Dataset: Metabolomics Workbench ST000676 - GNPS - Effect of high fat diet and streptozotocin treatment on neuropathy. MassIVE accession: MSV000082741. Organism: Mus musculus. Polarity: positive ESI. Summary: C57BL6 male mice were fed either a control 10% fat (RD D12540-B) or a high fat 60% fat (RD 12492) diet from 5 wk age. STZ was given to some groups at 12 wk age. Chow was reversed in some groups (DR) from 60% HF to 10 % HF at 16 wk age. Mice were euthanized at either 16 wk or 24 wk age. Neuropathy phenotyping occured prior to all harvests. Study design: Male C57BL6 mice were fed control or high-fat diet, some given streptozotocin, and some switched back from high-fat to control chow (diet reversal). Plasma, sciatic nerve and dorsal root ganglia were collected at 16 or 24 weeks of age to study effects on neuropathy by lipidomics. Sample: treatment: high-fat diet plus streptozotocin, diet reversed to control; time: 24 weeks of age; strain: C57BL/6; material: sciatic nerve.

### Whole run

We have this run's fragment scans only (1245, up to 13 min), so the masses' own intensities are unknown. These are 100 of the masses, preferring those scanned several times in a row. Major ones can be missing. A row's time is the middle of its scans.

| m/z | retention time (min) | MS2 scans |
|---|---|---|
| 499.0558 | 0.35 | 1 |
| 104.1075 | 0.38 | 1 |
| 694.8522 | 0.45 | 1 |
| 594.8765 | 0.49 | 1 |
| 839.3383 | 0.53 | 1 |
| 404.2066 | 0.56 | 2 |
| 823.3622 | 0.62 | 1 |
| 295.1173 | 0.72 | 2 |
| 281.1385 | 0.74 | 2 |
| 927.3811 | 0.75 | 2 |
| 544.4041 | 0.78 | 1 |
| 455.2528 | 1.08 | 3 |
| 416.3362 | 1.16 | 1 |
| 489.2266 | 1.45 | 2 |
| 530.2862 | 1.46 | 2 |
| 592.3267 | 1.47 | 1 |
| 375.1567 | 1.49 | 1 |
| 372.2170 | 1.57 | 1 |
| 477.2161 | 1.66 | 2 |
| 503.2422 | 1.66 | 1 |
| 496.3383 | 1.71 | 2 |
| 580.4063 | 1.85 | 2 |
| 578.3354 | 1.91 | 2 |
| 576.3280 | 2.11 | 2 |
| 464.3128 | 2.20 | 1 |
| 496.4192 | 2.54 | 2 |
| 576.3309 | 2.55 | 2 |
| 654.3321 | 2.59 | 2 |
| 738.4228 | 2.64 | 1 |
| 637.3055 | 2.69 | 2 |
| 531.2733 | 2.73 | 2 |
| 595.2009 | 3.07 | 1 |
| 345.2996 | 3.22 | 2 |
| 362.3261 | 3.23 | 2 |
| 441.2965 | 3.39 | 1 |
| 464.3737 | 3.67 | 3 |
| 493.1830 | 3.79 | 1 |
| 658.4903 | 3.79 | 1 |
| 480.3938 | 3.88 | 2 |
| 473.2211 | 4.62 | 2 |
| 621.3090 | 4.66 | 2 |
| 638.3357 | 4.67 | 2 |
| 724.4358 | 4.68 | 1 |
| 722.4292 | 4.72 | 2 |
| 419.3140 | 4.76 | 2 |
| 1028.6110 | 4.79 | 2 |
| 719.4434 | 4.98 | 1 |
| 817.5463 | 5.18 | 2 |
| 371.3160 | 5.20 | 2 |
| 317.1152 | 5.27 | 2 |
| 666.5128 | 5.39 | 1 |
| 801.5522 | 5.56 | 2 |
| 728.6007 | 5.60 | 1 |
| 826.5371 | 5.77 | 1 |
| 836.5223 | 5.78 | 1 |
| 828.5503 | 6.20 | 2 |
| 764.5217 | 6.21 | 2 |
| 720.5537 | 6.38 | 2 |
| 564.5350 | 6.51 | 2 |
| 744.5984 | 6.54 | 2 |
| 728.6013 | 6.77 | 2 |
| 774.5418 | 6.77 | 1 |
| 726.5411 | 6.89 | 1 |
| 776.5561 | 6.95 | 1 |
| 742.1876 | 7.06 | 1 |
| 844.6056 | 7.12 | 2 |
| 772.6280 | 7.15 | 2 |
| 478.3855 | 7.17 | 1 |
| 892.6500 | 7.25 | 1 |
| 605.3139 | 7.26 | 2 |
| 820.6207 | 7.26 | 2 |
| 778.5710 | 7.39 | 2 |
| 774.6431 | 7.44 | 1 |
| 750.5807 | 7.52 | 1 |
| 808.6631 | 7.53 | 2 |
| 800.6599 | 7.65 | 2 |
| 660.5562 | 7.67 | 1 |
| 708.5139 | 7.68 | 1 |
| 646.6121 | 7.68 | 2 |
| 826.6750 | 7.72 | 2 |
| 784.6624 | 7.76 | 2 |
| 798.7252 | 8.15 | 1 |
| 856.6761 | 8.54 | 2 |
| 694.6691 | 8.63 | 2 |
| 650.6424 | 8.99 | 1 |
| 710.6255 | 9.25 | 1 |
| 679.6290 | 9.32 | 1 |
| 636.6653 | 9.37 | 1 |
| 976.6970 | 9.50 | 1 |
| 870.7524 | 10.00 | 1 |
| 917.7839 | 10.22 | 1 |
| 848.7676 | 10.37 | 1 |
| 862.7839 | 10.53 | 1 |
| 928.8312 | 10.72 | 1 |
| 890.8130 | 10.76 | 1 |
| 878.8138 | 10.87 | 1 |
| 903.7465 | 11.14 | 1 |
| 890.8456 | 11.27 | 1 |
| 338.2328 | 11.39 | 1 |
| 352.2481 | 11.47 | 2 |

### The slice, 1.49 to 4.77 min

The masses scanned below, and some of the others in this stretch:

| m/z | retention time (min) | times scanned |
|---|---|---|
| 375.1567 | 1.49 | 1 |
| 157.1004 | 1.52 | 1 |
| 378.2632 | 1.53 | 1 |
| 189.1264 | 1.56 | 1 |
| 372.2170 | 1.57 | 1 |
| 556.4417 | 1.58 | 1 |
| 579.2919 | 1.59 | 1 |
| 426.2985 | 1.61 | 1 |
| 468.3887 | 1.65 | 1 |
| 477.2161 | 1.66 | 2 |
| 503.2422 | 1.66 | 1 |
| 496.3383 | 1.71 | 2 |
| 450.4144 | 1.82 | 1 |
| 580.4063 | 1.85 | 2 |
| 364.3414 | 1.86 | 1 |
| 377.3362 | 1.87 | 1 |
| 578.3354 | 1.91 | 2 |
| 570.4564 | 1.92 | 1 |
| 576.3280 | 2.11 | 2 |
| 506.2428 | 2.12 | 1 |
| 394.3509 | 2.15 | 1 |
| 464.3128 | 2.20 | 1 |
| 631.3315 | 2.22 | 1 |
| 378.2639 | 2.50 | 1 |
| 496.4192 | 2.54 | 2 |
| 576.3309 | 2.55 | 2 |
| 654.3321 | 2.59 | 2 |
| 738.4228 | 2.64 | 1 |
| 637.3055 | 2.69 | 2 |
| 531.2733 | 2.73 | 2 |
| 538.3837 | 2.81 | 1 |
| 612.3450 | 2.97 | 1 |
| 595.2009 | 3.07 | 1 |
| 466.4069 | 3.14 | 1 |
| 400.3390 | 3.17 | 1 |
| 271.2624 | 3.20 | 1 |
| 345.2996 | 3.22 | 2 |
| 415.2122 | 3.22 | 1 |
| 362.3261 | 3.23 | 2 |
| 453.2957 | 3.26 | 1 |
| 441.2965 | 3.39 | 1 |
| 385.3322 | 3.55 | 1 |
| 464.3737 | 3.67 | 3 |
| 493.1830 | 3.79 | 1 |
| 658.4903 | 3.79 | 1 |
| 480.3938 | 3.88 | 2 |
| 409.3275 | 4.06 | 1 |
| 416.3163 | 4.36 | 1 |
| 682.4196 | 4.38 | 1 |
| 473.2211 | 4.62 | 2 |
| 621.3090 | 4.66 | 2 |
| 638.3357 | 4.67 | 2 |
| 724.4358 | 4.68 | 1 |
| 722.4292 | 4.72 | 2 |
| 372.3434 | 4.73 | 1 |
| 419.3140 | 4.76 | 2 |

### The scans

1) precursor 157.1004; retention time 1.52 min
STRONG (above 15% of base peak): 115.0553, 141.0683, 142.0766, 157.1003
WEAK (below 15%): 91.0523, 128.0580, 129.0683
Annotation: The ion is C12H13+. This scan alone may not settle the call.

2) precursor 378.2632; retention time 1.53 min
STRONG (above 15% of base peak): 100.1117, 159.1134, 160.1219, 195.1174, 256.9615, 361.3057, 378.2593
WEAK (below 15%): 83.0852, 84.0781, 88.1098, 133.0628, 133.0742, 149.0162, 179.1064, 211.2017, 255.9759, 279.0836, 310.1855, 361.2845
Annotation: Best ion formula, uncertain: C22H36NO4+. (p = 0.76).
Peak assignments: 83.0852 C6H11+; 100.1117 C6H14N+; 179.1064 C11H15O2+; 195.1174 C15H15+; 378.2593 C22H36NO4+ precursor

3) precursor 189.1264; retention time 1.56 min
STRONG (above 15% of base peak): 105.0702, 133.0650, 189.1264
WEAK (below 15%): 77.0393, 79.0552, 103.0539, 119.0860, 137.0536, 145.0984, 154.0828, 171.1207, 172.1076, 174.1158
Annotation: The ion is C13H17O+. (p = 0.99).
Peak assignments: 77.0393 C6H5+; 79.0552 C6H7+; 105.0702 C8H9+ (loss of C5H8O); 119.0860 C9H11+ (loss of C4H6O); 133.0650 C9H9O+ (loss of C4H8); 189.1264 C13H17O+ precursor
Chance of each structure for C13H16O [M+H]+: 1-(4-ethylphenyl)-3-methylbut-2-en-1-one, CCc1ccc(C(=O)C=C(C)C)cc1, p=0.12; other, p=0.88

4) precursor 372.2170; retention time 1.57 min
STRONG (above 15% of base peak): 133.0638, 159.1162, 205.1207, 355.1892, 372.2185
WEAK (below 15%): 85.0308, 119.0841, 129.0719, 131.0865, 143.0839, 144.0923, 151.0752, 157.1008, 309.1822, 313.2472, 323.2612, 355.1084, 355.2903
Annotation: C22H30NO4+; most likely C22H26O4 as [M+NH4]+. No structure assigned. (p = 0.93).
Peak assignments: 133.0638 C9H9O+; 159.1162 C12H15+; 205.1207 C13H17O2+; 355.1892 C22H27O4+ (loss of NH3); 372.2185 C22H30NO4+ precursor

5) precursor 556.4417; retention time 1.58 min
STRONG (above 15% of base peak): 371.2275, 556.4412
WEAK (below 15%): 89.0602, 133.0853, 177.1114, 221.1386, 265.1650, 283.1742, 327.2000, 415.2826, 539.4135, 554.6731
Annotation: [M+NH4]+ of C28H58O9; probably Octaethylene glycol monododecyl ether, CCCCCCCCCCCCOCCOCCOCCOCCOCCOCCOCCOCCO or a near isomer. (p = 0.71). Class: Organooxygen compounds.
Peak assignments: 89.0602 C4H9O2+; 133.0853 C6H13O3+; 177.1114 C8H17O4+; 221.1386 C10H21O5+; 327.2000 C14H31O8+; 371.2275 C16H35O9+; 539.4135 C28H59O9+ (loss of NH3); 556.4412 C28H62NO9+ precursor

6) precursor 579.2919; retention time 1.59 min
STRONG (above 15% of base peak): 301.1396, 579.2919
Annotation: Best ion formula, uncertain: C32H44NaO8+. (p = 0.72).
Peak assignments: 301.1396 C16H22NaO4+; 579.2919 C32H44NaO8+ precursor

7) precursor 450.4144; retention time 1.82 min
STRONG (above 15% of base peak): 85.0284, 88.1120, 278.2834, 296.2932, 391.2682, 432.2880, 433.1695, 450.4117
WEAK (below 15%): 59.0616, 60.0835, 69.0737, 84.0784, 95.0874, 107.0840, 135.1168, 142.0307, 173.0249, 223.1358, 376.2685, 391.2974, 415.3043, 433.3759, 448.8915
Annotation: By mass alone: 135.1168 C10H15+, 88.1120 C5H14N+, 85.0284 C4H5O2+. Formula: undetermined. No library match.

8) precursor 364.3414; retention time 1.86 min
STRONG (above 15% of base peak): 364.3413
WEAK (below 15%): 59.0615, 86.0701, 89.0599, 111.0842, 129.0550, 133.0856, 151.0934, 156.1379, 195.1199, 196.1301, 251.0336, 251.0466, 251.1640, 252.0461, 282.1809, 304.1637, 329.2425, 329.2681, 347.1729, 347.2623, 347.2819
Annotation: Best ion formula, uncertain: C20H46NO4+. The call may need more than this one scan.

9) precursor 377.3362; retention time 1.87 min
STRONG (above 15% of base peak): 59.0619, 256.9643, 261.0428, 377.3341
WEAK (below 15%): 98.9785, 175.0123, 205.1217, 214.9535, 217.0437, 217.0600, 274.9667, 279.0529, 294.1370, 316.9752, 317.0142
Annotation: The ion is C20H45N2O4+. Another ion of the same compound would help confirm this.

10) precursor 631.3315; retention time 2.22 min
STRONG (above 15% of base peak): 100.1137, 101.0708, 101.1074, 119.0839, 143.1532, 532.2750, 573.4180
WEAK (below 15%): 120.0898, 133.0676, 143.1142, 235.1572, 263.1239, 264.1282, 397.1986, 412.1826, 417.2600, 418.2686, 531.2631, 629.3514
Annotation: By mass alone: 143.1532 C8H19N2+, 101.1074 C5H13N2+, 101.0708 C4H9N2O+. Formula: undetermined. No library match.

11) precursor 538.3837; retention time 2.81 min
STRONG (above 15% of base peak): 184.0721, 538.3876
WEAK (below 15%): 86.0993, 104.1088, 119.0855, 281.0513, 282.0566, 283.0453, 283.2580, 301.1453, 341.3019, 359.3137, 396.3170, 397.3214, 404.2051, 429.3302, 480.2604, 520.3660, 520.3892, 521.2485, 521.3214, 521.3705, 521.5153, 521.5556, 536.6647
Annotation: C27H57NO7P+; most likely C27H56NO7P as [M+H]+. No structure assigned. (p = 0.91).
Peak assignments: 119.0855 C9H11+; 184.0721 C5H15NO4P+; 359.3137 C21H43O4+; 538.3876 C27H57NO7P+ precursor

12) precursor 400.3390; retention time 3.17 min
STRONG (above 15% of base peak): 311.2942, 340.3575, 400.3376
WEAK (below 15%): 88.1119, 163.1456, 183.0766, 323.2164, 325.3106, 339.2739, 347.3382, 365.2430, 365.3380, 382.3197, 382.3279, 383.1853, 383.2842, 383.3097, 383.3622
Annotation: Formula candidates: C23H46NO4+ 0.76. The first would be C23H45NO4 as [M+H]+. Under C23H46NO4+: fragment formulas: 311.2942 C20H39O2+, 88.1119 C5H14N+. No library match.

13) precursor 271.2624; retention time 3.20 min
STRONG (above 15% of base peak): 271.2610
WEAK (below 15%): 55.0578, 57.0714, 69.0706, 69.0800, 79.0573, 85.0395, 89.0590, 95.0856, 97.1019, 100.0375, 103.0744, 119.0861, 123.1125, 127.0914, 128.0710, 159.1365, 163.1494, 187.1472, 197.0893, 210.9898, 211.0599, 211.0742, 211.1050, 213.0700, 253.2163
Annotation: C17H35O2+; most likely C17H34O2 as [M+H]+. No structure assigned.

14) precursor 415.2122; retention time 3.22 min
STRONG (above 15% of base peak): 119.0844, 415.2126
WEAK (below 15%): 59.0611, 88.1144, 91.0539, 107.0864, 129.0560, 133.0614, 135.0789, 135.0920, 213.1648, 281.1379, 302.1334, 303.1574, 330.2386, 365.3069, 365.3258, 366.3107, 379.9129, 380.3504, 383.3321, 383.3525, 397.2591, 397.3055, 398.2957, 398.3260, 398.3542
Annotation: Best ion formula, uncertain: C24H32ClN2O2+. (p = 0.72).
Peak assignments: 59.0611 C2H7N2+; 119.0844 C9H11+; 415.2126 C24H32ClN2O2+ precursor

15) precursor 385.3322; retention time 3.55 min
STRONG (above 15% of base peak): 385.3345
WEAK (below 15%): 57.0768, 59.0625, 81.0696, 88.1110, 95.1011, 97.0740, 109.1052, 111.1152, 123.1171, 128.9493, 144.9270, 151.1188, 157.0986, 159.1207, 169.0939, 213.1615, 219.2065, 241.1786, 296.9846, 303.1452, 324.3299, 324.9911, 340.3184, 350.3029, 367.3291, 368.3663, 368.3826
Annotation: By mass alone: 123.1171 C9H15+, 88.1110 C5H14N+, 81.0696 C6H9+. Formula: undetermined. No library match.

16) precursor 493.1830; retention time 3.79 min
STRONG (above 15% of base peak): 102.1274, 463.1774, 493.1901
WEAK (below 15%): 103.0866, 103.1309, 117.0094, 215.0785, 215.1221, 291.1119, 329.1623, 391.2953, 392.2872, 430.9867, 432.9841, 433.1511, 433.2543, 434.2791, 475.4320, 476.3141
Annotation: By mass alone: 103.0866 C4H11N2O+, 102.1274 C6H16N+. Formula: undetermined. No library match.

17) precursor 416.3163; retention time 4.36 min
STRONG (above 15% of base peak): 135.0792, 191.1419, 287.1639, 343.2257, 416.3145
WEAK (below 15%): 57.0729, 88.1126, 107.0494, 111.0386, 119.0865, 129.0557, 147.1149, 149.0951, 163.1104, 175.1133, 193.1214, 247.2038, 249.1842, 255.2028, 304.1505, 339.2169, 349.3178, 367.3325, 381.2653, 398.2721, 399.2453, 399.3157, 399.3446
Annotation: The ion is C26H42NO3+. (p = 0.93). Class: Benzene and substituted derivatives.
Peak assignments: 107.0494 C7H7O+; 119.0865 C9H11+; 135.0792 C9H11O+; 149.0951 C10H13O+; 191.1419 C13H19O+; 193.1214 C12H17O2+; 247.2038 C17H27O+; 249.1842 C16H25O2+; 287.1639 C18H23O3+; 343.2257 C22H31O3+ (loss of C4H11N); 416.3145 C26H42NO3+ precursor
Chance of each structure for C26H38O3 [M+NH4]+: CC(C)(C)c1ccc(OCCCOCCCOc2ccc(C(C)(C)C)cc2)cc1 (in silico), p=0.11; other, p=0.89

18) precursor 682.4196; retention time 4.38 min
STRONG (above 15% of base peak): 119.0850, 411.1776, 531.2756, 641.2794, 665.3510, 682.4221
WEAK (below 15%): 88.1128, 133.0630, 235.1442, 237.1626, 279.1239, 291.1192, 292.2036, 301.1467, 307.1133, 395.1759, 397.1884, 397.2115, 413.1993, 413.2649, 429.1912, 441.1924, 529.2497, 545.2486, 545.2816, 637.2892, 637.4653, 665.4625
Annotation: By mass alone: 119.0850 C9H11+, 88.1128 C5H14N+. Formula: undetermined. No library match.

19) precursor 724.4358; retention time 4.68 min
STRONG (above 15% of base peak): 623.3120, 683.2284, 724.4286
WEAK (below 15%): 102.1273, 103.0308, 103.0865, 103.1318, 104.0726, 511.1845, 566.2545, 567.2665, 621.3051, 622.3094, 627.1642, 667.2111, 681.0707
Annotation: By mass alone: 103.0865 C4H11N2O+, 102.1273 C6H16N+. Formula: undetermined. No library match.

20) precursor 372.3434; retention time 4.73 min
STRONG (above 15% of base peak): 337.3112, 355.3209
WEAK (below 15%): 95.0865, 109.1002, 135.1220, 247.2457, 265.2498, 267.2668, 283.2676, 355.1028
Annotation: C22H46NO3+; most likely C22H42O3 as [M+NH4]+. No structure assigned. (p = 0.94).
Peak assignments: 267.2668 C18H35O+; 337.3112 C22H41O2+ (loss of H2O + NH3); 355.3209 C22H43O3+ (loss of NH3)

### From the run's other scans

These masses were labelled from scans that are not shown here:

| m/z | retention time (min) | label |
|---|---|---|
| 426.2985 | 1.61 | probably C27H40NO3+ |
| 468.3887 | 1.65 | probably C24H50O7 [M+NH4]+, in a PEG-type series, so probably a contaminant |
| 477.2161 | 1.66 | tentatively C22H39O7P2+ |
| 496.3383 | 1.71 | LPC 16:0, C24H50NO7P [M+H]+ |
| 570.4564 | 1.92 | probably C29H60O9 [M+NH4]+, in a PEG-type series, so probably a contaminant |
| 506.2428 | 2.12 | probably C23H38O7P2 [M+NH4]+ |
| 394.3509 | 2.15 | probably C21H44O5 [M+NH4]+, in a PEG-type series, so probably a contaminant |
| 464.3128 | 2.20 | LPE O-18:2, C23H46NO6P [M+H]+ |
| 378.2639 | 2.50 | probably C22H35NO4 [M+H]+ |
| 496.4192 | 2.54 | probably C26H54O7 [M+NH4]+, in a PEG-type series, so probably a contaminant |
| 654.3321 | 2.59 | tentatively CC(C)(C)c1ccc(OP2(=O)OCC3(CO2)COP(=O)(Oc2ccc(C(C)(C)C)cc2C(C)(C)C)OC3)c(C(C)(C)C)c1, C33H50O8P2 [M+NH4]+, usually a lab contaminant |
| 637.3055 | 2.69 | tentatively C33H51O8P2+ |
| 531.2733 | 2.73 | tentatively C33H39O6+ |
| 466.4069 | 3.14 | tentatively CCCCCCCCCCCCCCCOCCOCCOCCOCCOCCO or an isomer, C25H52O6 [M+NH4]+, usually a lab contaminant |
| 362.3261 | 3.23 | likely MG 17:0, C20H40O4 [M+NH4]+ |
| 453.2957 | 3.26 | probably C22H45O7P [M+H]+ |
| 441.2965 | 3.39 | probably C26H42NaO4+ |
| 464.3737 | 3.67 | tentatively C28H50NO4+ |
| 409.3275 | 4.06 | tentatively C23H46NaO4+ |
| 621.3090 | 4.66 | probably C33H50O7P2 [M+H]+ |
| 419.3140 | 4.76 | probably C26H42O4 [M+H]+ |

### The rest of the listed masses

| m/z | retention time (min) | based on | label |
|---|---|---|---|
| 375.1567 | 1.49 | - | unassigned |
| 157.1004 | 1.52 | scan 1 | probably C12H13+ |
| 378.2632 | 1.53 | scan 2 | tentatively C22H36NO4+ |
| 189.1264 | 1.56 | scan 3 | C13H17O+ |
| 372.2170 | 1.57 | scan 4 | probably C22H26O4 [M+NH4]+ |
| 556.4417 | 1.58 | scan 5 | likely Octaethylene glycol monododecyl ether or an isomer, C28H58O9 [M+NH4]+, usually a lab contaminant |
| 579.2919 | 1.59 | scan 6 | tentatively C32H44NaO8+ |
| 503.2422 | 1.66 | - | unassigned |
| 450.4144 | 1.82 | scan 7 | unassigned |
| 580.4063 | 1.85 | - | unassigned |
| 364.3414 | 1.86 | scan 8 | tentatively C20H46NO4+ |
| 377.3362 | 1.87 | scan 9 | probably C20H45N2O4+ |
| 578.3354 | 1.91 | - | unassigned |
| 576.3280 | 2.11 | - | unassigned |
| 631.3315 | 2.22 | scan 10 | unassigned |
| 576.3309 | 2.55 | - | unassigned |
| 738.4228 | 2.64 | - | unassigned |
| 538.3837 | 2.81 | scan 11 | probably C27H56NO7P [M+H]+ |
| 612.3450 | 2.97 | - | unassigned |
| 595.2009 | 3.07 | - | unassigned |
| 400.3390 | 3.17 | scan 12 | unassigned |
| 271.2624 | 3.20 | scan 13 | probably C17H34O2 [M+H]+ |
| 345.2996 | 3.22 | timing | probably [M+H]+ of the molecule that gives 362.3261 (likely MG 17:0) |
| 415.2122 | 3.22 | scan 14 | tentatively C24H32ClN2O2+ |
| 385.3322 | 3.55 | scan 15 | unassigned |
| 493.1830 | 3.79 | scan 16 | unassigned |
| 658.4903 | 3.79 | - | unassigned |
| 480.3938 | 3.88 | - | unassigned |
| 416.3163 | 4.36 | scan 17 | C26H42NO3+ |
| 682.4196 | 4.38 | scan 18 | unassigned |
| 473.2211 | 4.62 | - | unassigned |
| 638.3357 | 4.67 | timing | probably [M+NH4]+ of the molecule that gives 621.3090 (C33H50O7P2) |
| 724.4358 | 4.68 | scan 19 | unassigned |
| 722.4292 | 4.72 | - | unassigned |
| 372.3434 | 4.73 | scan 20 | probably C22H42O3 [M+NH4]+ |

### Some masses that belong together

- At 3.23 min, 2 masses probably come from one molecule, likely MG 17:0 (C20H40O4): 362.3261 [M+NH4]+ and 345.2996 [M+H]+.
- At 4.66 min, 2 masses probably come from one molecule, C33H50O7P2: 621.3090 [M+H]+ and 638.3357 [M+NH4]+.